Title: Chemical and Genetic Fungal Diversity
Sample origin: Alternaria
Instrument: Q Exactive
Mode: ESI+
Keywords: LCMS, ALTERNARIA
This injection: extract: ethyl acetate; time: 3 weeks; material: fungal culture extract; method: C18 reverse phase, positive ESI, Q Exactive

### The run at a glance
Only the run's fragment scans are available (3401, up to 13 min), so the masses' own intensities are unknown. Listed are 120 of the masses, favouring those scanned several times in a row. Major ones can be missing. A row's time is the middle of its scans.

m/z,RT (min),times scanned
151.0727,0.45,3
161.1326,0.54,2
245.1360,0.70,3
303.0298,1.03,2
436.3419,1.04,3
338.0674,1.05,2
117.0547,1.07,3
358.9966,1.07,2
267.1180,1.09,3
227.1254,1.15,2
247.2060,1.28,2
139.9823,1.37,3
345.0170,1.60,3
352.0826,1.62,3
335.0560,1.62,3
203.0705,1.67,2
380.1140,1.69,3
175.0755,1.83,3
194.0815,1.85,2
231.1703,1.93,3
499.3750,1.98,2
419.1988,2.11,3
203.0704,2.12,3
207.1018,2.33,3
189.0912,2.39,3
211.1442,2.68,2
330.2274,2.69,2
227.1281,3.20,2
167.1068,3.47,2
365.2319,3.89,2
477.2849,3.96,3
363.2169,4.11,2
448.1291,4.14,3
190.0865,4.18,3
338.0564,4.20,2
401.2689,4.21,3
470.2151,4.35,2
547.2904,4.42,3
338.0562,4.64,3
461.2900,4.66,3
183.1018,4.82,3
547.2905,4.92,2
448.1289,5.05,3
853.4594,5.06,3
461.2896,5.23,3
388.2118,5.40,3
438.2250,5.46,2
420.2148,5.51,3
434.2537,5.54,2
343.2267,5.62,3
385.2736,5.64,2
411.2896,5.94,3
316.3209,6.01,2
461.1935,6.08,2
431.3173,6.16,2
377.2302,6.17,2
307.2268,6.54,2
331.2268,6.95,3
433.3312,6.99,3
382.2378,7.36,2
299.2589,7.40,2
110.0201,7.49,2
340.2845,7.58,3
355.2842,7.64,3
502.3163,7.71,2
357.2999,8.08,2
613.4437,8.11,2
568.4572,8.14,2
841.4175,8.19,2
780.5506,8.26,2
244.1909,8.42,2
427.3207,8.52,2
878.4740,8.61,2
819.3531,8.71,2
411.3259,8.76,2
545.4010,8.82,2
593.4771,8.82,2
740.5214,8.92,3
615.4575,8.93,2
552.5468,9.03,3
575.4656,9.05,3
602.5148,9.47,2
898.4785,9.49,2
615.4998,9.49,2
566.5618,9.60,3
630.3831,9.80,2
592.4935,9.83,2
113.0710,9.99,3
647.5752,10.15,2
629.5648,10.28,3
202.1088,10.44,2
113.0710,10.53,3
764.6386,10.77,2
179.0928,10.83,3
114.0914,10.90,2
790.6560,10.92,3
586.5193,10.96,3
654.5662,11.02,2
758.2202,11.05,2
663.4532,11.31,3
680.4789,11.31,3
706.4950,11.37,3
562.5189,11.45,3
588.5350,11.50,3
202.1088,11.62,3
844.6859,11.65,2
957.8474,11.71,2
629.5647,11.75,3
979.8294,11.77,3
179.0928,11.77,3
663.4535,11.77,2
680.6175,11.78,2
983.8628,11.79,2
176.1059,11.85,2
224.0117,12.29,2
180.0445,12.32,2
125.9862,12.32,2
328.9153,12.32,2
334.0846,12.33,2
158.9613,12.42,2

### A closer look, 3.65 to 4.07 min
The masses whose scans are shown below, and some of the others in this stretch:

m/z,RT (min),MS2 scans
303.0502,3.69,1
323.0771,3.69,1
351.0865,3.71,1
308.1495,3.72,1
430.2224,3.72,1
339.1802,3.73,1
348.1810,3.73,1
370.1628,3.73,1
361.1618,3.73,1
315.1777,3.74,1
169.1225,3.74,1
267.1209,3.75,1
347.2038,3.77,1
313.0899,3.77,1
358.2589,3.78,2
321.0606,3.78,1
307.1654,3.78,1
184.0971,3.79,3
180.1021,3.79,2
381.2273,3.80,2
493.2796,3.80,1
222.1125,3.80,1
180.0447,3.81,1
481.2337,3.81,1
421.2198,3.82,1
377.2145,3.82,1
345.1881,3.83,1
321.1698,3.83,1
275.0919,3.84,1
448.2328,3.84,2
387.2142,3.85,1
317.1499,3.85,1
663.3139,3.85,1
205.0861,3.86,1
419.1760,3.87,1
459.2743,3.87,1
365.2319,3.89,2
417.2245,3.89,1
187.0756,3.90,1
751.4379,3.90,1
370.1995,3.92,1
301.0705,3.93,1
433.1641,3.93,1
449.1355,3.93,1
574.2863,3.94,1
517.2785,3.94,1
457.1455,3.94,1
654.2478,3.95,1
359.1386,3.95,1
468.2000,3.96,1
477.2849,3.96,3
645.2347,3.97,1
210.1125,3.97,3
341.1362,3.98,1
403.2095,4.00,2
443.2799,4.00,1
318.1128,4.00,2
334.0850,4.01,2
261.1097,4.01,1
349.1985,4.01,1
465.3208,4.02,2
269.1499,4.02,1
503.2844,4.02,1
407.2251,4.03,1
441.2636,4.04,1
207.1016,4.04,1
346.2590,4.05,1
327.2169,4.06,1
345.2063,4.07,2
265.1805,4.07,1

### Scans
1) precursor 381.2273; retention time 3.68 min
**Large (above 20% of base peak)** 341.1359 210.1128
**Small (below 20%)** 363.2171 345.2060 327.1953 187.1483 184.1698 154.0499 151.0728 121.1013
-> C21H33O6+; most likely C21H32O6 as [M+H]+. No structure assigned. Much of the strong signal is not assigned to this ion.

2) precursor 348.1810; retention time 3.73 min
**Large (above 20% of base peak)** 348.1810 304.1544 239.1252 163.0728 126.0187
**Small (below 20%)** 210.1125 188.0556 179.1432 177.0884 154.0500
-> C19H26NO5+; most likely C19H25NO5 as [M+H]+. No structure assigned.
Peak assignments: 126.0187 C5H4NO3+ | 154.0500 C7H8NO3+ (loss of C12H18O2) | 179.1432 C12H19O+ (loss of C7H7NO4) | 188.0556 C7H10NO5+ (loss of C12H16) | 210.1125 C11H16NO3+ (loss of C8H10O2) | 304.1544 C17H22NO4+ (loss of C2H4O) | 348.1810 precursor

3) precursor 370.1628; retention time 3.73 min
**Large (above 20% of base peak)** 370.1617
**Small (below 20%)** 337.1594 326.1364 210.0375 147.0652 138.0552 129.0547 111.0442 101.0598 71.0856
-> Appears at about the same time as scan 2, and together they fit one molecule, C19H25NO5, as [M+H]+ there and [M+Na]+ here. That would make the ion C19H25NNaO5+.
Peak assignments: 71.0856 C5H11+ | 101.0598 C5H9O2+ | 111.0442 C6H7O2+ | 129.0547 C6H9O3+ | 138.0552 C7H8NO2+ | 147.0652 C6H11O4+ | 210.0375 C7H9NNaO5+ (loss of C12H16) | 326.1364 C17H21NNaO4+ (loss of C2H4O) | 370.1617 precursor

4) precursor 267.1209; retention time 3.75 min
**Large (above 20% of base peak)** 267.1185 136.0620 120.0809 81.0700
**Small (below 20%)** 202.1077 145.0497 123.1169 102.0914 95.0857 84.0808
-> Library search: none. No confident formula. Fragments with one fitting formula: 145.0497 C6H9O4+, 136.0620 C5H6N5+, 123.1169 C9H15+, 120.0809 C8H10N+, 102.0914 C5H12NO+, 95.0857 C7H11+, 84.0808 C5H10N+, 81.0700 C6H9+. Possible markers: 136.0620 (protonated adenine), 120.0809 (phenylalanine immonium), 84.0808 (lysine or pipecolate immonium).

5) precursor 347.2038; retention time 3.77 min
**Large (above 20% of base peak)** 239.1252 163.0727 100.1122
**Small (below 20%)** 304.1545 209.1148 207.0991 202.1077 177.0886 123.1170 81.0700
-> [M+H]+ of C13H26N6O5; best candidate, uncertain: COCNc1nc(N(COC)COC)nc(N(COC)COC)n1.
Peak assignments: 81.0700 C6H9+ | 100.1122 C6H14N+ | 123.1170 C9H15+ | 163.0727 C6H7N6+ | 177.0886 C7H9N6+ | 202.1077 C9H16NO4+ (loss of C4H11N5O)
Ranked candidates for C13H26N6O5 [M+H]+: COCNc1nc(N(COC)COC)nc(N(COC)COC)n1: 0.62 | other: 0.38

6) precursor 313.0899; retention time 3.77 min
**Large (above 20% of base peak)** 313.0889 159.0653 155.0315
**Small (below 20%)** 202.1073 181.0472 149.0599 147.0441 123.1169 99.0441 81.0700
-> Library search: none. No confident formula. Losses from the precursor: C5H8O4 to 181.0472. Fragments with one fitting formula: 159.0653 C7H11O4+, 123.1169 C9H15+, 99.0441 C5H7O2+, 81.0700 C6H9+.

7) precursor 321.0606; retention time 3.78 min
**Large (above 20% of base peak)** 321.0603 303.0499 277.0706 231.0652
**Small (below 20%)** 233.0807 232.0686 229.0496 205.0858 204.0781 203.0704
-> [M+H]+ of C15H12O8; a weak lead is alternarian acid, COc1cc(O)c(C(=O)O)c(-c2c(C)cc(C(=O)O)oc2=O)c1 or something close to it.
Peak assignments: 203.0704 C12H11O3+ (loss of C3H2O5) | 205.0858 C12H13O3+ (loss of C3O5) | 229.0496 C13H9O4+ (loss of C2H4O4) | 231.0652 C13H11O4+ (loss of C2H2O4) | 233.0807 C13H13O4+ (loss of C2O4) | 277.0706 C14H13O6+ (loss of CO2) | 303.0499 C15H11O7+ (loss of H2O) | 321.0603 precursor
Ranked candidates for C15H12O8 [M+H]+: alternarian acid, COc1cc(O)c(C(=O)O)c(-c2c(C)cc(C(=O)O)oc2=O)c1: 0.10 | Alternatain B, COc1cc(O)c(C(=O)O)c(-c2cc(=O)oc(C(=O)O)c2C)c1: 0.05 | other: 0.85

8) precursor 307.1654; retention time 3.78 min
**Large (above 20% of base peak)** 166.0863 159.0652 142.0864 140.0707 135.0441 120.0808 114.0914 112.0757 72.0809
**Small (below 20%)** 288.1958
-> C16H23N2O4+; most likely C16H22N2O4 as [M+H]+. No structure assigned.
Peak assignments: 72.0809 C4H10N+ | 112.0757 C6H10NO+ (loss of C10H13NO3) | 114.0914 C6H12NO+ (loss of C10H11NO3) | 120.0808 C8H10N+ (loss of C8H13NO4) | 135.0441 C8H7O2+ (loss of C8H16N2O2) | 140.0707 C7H10NO2+ (loss of C9H13NO2) | 142.0864 C7H12NO2+ (loss of C9H11NO2) | 159.0652 C7H11O4+ (loss of C9H12N2) | 166.0863 C9H12NO2+ (loss of C7H11NO2)
Ranked candidates for C16H22N2O4 [M+H]+: Acetyl-valyl-phenylalanine, CC(=O)NC(C(=O)NC(Cc1ccccc1)C(=O)O)C(C)C: 0.15 | other: 0.85

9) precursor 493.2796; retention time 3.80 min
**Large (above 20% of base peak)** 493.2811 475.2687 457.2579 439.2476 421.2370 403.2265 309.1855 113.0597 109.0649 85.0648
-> Composition C27H41O8+; not identified further.
Peak assignments: 85.0648 C5H9O+ | 109.0649 C7H9O+ | 113.0597 C6H9O2+ | 403.2265 C27H31O3+ | 421.2370 C27H33O4+ | 439.2476 C27H35O5+ (loss of 3 H2O) | 457.2579 C27H37O6+ (loss of 2 H2O) | 475.2687 C27H39O7+ (loss of H2O) | 493.2811 precursor

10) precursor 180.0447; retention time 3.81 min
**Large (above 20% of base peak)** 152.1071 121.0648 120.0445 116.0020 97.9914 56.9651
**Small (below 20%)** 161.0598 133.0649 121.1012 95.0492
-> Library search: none. No confident formula.

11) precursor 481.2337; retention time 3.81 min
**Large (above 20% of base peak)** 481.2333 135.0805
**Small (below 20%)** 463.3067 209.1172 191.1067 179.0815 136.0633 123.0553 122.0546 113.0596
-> C27H33N2O6+; most likely C27H32N2O6 as [M+H]+. No structure assigned.
Peak assignments: 113.0596 C6H9O2+ | 123.0553 C6H7N2O+ | 135.0805 C9H11O+ | 136.0633 C7H8N2O+• | 179.0815 C9H11N2O2+ | 191.1067 C12H15O2+ | 209.1172 C12H17O3+ | 481.2333 precursor

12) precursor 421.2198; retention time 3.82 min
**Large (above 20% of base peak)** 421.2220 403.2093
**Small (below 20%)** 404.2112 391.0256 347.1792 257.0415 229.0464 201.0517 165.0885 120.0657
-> C21H34NaO7+; most likely C21H34O7 as [M+Na]+. No structure assigned.
Peak assignments: 165.0885 C8H14NaO2+ | 201.0517 C10H10NaO3+ | 403.2093 C21H32NaO6+ (loss of H2O) | 421.2220 precursor

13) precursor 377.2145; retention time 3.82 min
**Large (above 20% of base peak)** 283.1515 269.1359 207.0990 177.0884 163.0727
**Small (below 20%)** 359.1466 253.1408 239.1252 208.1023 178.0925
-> Level 2: C14H28N6O6 | [M+H]+ | COCN(CO)c1nc(N(COC)COC)nc(N(COC)COC)n1.
Peak assignments: 163.0727 C6H7N6+ | 177.0884 C7H9N6+ | 207.0990 C8H11N6O+ | 283.1515 C11H19N6O3+

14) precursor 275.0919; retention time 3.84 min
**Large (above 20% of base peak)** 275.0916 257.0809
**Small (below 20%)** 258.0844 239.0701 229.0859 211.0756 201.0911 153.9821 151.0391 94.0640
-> Composition C15H15O5+; not identified further.
Peak assignments: 151.0391 C8H7O3+ (loss of C7H8O2) | 201.0911 C13H13O2+ (loss of C2H2O3) | 229.0859 C14H13O3+ (loss of CH2O2) | 239.0701 C15H11O3+ (loss of 2 H2O) | 257.0809 C15H13O4+ (loss of H2O) | 275.0916 precursor

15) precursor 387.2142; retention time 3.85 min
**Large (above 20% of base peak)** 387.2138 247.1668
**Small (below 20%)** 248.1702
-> C21H32NaO5+; most likely C21H32O5 as [M+Na]+. No structure assigned.
Peak assignments: 247.1668 C14H24NaO2+ (loss of C7H8O3) | 387.2138 precursor
Ranked candidates for C21H32O5 [M+Na]+: Talarolutin B, CC1CC(=O)C2=C(O1)OC1(C)CCC3C(C)(C)C(O)CC(O)C3(C)C1C2: 0.22 | Tricycloalternarene 6a, CC(CCC(O)C(C)(C)O)C1=CCC2(C)OC3=C(CC12)C(=O)CCC3O: 0.11 | Tricycloalternarene E, CC(CO)CCCC(C)C1=CCC2(C)OC3=C(CC12O)C(=O)C(O)CC3: 0.11 | Tricycloalternarene 6b, CC(CCC(O)C(C)(C)O)C1=CCC2(C)OC3=C(CC12)C(=O)C(O)CC3: 0.08 | other: 0.48

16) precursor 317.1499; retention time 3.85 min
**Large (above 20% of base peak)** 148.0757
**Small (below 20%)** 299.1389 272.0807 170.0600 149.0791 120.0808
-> Best ion formula, uncertain: C17H21N2O4+.
Peak assignments: 120.0808 C8H10N+ (loss of C9H11NO4) | 148.0757 C9H10NO+ (loss of C8H11NO3) | 299.1389 C17H19N2O3+ (loss of H2O)

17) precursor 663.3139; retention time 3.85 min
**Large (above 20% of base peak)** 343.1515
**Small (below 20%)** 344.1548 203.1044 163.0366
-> Composition C36H48NaO10+; not identified further.
Peak assignments: 163.0366 C7H8NaO3+ | 203.1044 C11H16NaO2+ | 343.1515 C18H24NaO5+

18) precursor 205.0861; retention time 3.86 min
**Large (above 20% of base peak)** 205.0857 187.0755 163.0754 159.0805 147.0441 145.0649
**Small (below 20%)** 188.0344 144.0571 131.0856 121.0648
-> Composition C12H13O3+; not identified further.
Peak assignments: 121.0648 C8H9O+ (loss of C4H4O2) | 131.0856 C10H11+ (loss of C2H2O3) | 144.0571 C10H8O+• | 145.0649 C10H9O+ (loss of C2H4O2) | 147.0441 C9H7O2+ (loss of C3H6O) | 159.0805 C11H11O+ (loss of CH2O2) | 163.0754 C10H11O2+ (loss of C2H2O) | 187.0755 C12H11O2+ (loss of H2O) | 205.0857 precursor

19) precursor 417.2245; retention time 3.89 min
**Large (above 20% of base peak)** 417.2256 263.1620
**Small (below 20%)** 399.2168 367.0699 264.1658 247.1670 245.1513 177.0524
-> C22H34NaO6+; most likely C22H34O6 as [M+Na]+. No structure assigned.
Peak assignments: 177.0524 C8H10NaO3+ | 245.1513 C14H22NaO2+ (loss of C8H12O4) | 247.1670 C14H24NaO2+ (loss of C8H10O4) | 263.1620 C14H24NaO3+ (loss of C8H10O3) | 417.2256 precursor
Ranked candidates for C22H34O6 [M+Na]+: Guignardone W, COC1CC(O)C2=C(CC3C(C(C)=CCC(O)C(C)(C)O)CCC3(C)O2)C1=O: 0.15 | other: 0.85

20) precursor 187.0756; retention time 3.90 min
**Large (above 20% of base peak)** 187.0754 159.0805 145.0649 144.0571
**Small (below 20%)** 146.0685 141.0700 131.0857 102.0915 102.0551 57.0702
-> Composition C12H11O2+; not identified further.
Peak assignments: 131.0857 C10H11+ (loss of C2O2) | 141.0700 C11H9+ (loss of CH2O2) | 144.0571 C10H8O+• | 145.0649 C10H9O+ (loss of C2H2O) | 159.0805 C11H11O+ (loss of CO) | 187.0754 precursor

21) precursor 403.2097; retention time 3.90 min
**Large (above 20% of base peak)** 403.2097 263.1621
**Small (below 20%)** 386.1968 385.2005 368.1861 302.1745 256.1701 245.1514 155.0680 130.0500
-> Composition C21H32NaO6+; not identified further. This scan alone may not settle the call.

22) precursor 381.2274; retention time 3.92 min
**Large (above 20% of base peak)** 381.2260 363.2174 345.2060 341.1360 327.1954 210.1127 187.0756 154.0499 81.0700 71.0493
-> C21H33O6+; most likely C21H32O6 as [M+H]+. No structure assigned.
Peak assignments: 71.0493 C4H7O+ | 81.0700 C6H9+ | 187.0756 C12H11O2+ | 327.1954 C21H27O3+ (loss of 3 H2O) | 345.2060 C21H29O4+ (loss of 2 H2O) | 363.2174 C21H31O5+ (loss of H2O) | 381.2260 precursor

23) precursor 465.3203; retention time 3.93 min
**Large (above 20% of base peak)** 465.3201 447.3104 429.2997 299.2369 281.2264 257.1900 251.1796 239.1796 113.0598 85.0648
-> The ion is best explained as C27H45O6+.
Peak assignments: 85.0648 C5H9O+ | 113.0598 C6H9O2+ | 239.1796 C18H23+ | 251.1796 C19H23+ | 257.1900 C18H25O+ | 299.2369 C21H31O+ (loss of C6H14O5) | 429.2997 C27H41O4+ (loss of 2 H2O) | 447.3104 C27H43O5+ (loss of H2O) | 465.3201 precursor

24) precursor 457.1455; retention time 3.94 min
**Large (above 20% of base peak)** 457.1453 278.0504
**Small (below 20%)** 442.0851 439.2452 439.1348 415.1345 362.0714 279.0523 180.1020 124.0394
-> Formula only (level 4): ion C19H25N2O11+; adduct uncertain.
Peak assignments: 124.0394 C6H6NO2+ | 180.1020 C10H14NO2+ | 278.0504 C9H12NO9+ (loss of C10H13NO2) | 362.0714 C13H16NO11+ (loss of C6H9N) | 415.1345 C17H23N2O10+ (loss of C2H2O) | 439.1348 C19H23N2O10+ (loss of H2O) | 457.1453 precursor

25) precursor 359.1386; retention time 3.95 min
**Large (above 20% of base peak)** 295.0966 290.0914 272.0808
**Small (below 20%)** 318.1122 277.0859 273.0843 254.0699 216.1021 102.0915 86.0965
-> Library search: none. No confident formula. Fragments with one fitting formula: 102.0915 C5H12NO+, 86.0965 C5H12N+.

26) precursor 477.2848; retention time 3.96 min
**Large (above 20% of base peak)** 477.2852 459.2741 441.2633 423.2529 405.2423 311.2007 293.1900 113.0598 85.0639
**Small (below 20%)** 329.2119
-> Composition C27H41O7+; not identified further.
Peak assignments: 85.0639 C5H9O+ | 113.0598 C6H9O2+ | 311.2007 C21H27O2+ (loss of C6H14O5) | 329.2119 C21H29O3+ (loss of C6H12O4) | 405.2423 C27H33O3+ | 423.2529 C27H35O4+ (loss of 3 H2O) | 441.2633 C27H37O5+ (loss of 2 H2O) | 459.2741 C27H39O6+ (loss of H2O) | 477.2852 precursor

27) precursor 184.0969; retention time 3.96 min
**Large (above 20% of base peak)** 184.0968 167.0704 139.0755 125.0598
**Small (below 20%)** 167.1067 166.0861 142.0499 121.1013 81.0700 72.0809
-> Composition C9H14NO3+; not identified further.
Peak assignments: 72.0809 C4H10N+ (loss of C5H4O3) | 81.0700 C6H9+ (loss of C3H5NO3) | 125.0598 C7H9O2+ (loss of C2H5NO) | 139.0755 C8H11O2+ (loss of CH3NO) | 142.0499 C6H8NO3+ (loss of C3H6) | 166.0861 C9H12NO2+ (loss of H2O) | 167.0704 C9H11O3+ (loss of NH3) | 184.0968 precursor

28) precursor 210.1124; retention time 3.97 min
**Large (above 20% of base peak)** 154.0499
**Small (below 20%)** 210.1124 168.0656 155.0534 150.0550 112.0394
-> Composition C11H16NO3+; not identified further.
Peak assignments: 112.0394 C5H6NO2+ (loss of C6H10O) | 150.0550 C8H8NO2+ (loss of C3H8O) | 154.0499 C7H8NO3+ (loss of C4H8) | 168.0656 C8H10NO3+ (loss of C3H6) | 210.1124 precursor

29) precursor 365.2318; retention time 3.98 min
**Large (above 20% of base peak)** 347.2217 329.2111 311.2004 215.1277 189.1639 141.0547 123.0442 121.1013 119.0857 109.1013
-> Comes out with scan 15, and together they fit one molecule, C21H32O5, as [M+Na]+ there and [M+H]+ here. So this ion is probably C21H33O5+.
Peak assignments: 109.1013 C8H13+ | 119.0857 C9H11+ | 123.0442 C7H7O2+ | 141.0547 C7H9O3+ | 189.1639 C14H21+ (loss of C7H12O5) | 215.1277 C11H19O4+ (loss of C10H14O) | 311.2004 C21H27O2+ (loss of 3 H2O) | 329.2111 C21H29O3+ (loss of 2 H2O) | 347.2217 C21H31O4+ (loss of H2O)

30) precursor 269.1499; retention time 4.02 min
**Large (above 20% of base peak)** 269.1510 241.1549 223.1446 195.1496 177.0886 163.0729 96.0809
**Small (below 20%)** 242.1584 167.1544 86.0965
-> Composition C13H21N2O4+; not identified further.
Peak assignments: 86.0965 C5H12N+ (loss of C8H9NO4) | 96.0809 C6H10N+ (loss of C7H11NO4) | 167.1544 C10H19N2+ (loss of C3H2O4) | 195.1496 C11H19N2O+ (loss of C2H2O3) | 223.1446 C12H19N2O2+ (loss of CH2O2) | 241.1549 C12H21N2O3+ (loss of CO) | 269.1510 precursor

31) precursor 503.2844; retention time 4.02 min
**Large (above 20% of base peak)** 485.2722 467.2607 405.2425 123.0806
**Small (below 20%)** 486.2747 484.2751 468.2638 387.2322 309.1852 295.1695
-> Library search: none. No confident formula. Fragments with one fitting formula: 123.0806 C8H11O+.

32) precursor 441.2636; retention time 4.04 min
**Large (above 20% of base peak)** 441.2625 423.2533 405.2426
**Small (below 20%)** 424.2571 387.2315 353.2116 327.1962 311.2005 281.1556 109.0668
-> Composition C27H37O5+; not identified further.
Peak assignments: 311.2005 C21H27O2+ (loss of C6H10O3) | 327.1962 C21H27O3+ (loss of C6H10O2) | 353.2116 C23H29O3+ (loss of C4H8O2) | 387.2315 C27H31O2+ (loss of 3 H2O) | 405.2426 C27H33O3+ (loss of 2 H2O) | 423.2533 C27H35O4+ (loss of H2O) | 441.2625 precursor

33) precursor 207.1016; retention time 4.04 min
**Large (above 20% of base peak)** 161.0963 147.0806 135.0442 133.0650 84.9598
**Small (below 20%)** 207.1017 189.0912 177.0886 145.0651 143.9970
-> Composition C12H15O3+; not identified further.
Peak assignments: 133.0650 C9H9O+ (loss of C3H6O2) | 135.0442 C8H7O2+ (loss of C4H8O) | 145.0651 C10H9O+ (loss of C2H6O2) | 147.0806 C10H11O+ (loss of C2H4O2) | 161.0963 C11H13O+ (loss of CH2O2) | 189.0912 C12H13O2+ (loss of H2O) | 207.1017 precursor

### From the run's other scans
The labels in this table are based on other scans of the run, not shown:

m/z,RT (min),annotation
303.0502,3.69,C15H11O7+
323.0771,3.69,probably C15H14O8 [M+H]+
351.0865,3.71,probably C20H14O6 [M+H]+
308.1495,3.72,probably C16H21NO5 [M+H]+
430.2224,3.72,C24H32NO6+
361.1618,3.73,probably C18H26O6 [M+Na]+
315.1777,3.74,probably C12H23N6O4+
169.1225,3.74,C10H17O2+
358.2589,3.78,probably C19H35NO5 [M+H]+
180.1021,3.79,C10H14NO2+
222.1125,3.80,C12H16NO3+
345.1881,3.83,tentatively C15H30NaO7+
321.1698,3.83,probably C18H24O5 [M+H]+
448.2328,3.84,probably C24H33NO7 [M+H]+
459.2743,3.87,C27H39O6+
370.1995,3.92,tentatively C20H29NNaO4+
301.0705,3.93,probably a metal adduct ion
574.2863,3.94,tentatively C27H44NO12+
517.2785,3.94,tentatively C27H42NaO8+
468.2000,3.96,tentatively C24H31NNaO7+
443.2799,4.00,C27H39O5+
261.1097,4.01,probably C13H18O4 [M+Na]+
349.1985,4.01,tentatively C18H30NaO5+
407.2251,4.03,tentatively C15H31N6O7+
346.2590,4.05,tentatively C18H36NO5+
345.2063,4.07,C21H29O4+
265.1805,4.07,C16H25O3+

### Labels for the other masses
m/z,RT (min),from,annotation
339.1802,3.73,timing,probably [M+H]+ of the molecule that gives 361.1618 (C18H26O6)
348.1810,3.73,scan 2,probably C19H25NO5 [M+H]+
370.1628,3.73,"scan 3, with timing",probably [M+Na]+ of the molecule that gives 348.1810 (C19H25NO5)
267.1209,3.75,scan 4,not assigned
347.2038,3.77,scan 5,"tentatively COCNc1nc(N(COC)COC)nc(N(COC)COC)n1, C13H26N6O5 [M+H]+, usually a lab contaminant"
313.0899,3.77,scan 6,not assigned
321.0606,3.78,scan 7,"tentatively alternarian acid or an isomer, C15H12O8 [M+H]+"
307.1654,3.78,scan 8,probably C16H22N2O4 [M+H]+
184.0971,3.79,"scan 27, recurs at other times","C9H14NO3+ (perhaps background, or a peak's tail)"
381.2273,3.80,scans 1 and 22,probably C21H32O6 [M+H]+ (the spectrum may be mixed)
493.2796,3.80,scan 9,C27H41O8+
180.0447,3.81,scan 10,not assigned
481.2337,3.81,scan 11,probably C27H32N2O6 [M+H]+
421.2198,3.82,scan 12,probably C21H34O7 [M+Na]+
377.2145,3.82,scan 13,"putatively COCN(CO)c1nc(N(COC)COC)nc(N(COC)COC)n1, C14H28N6O6 [M+H]+, usually a lab contaminant"
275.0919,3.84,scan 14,C15H15O5+
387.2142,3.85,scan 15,probably C21H32O5 [M+Na]+
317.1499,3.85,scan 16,tentatively C17H21N2O4+
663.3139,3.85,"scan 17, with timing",probably [2M+Na]+ of the molecule that gives 321.1698 (C18H24O5)
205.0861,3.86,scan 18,C12H13O3+
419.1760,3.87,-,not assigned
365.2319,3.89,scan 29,C21H33O5+
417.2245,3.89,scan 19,probably C22H34O6 [M+Na]+
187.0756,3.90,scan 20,C12H11O2+
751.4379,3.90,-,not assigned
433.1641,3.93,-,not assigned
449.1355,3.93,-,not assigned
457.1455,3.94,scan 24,C19H25N2O11+
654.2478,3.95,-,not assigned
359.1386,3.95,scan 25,not assigned
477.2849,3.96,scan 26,C27H41O7+
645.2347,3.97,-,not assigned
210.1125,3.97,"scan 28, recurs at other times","C11H16NO3+ (perhaps background, or a peak's tail)"
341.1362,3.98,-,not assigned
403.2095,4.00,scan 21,probably C21H32NaO6+
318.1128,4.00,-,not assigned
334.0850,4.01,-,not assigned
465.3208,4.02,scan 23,C27H45O6+
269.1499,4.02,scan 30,C13H21N2O4+
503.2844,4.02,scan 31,not assigned
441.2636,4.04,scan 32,C27H37O5+
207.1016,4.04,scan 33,C12H15O3+
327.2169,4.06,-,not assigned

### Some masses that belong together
- At 3.73 min, 2 masses probably come from one molecule, C19H25NO5: 348.1810 [M+H]+ and 370.1628 [M+Na]+.
- At 3.73 min, 2 masses probably come from one molecule, C18H26O6: 361.1618 [M+Na]+ and 339.1802 [M+H]+.
- At 3.83 min, 2 masses probably come from one molecule, C18H24O5: 321.1698 [M+H]+ and 663.3139 [2M+Na]+.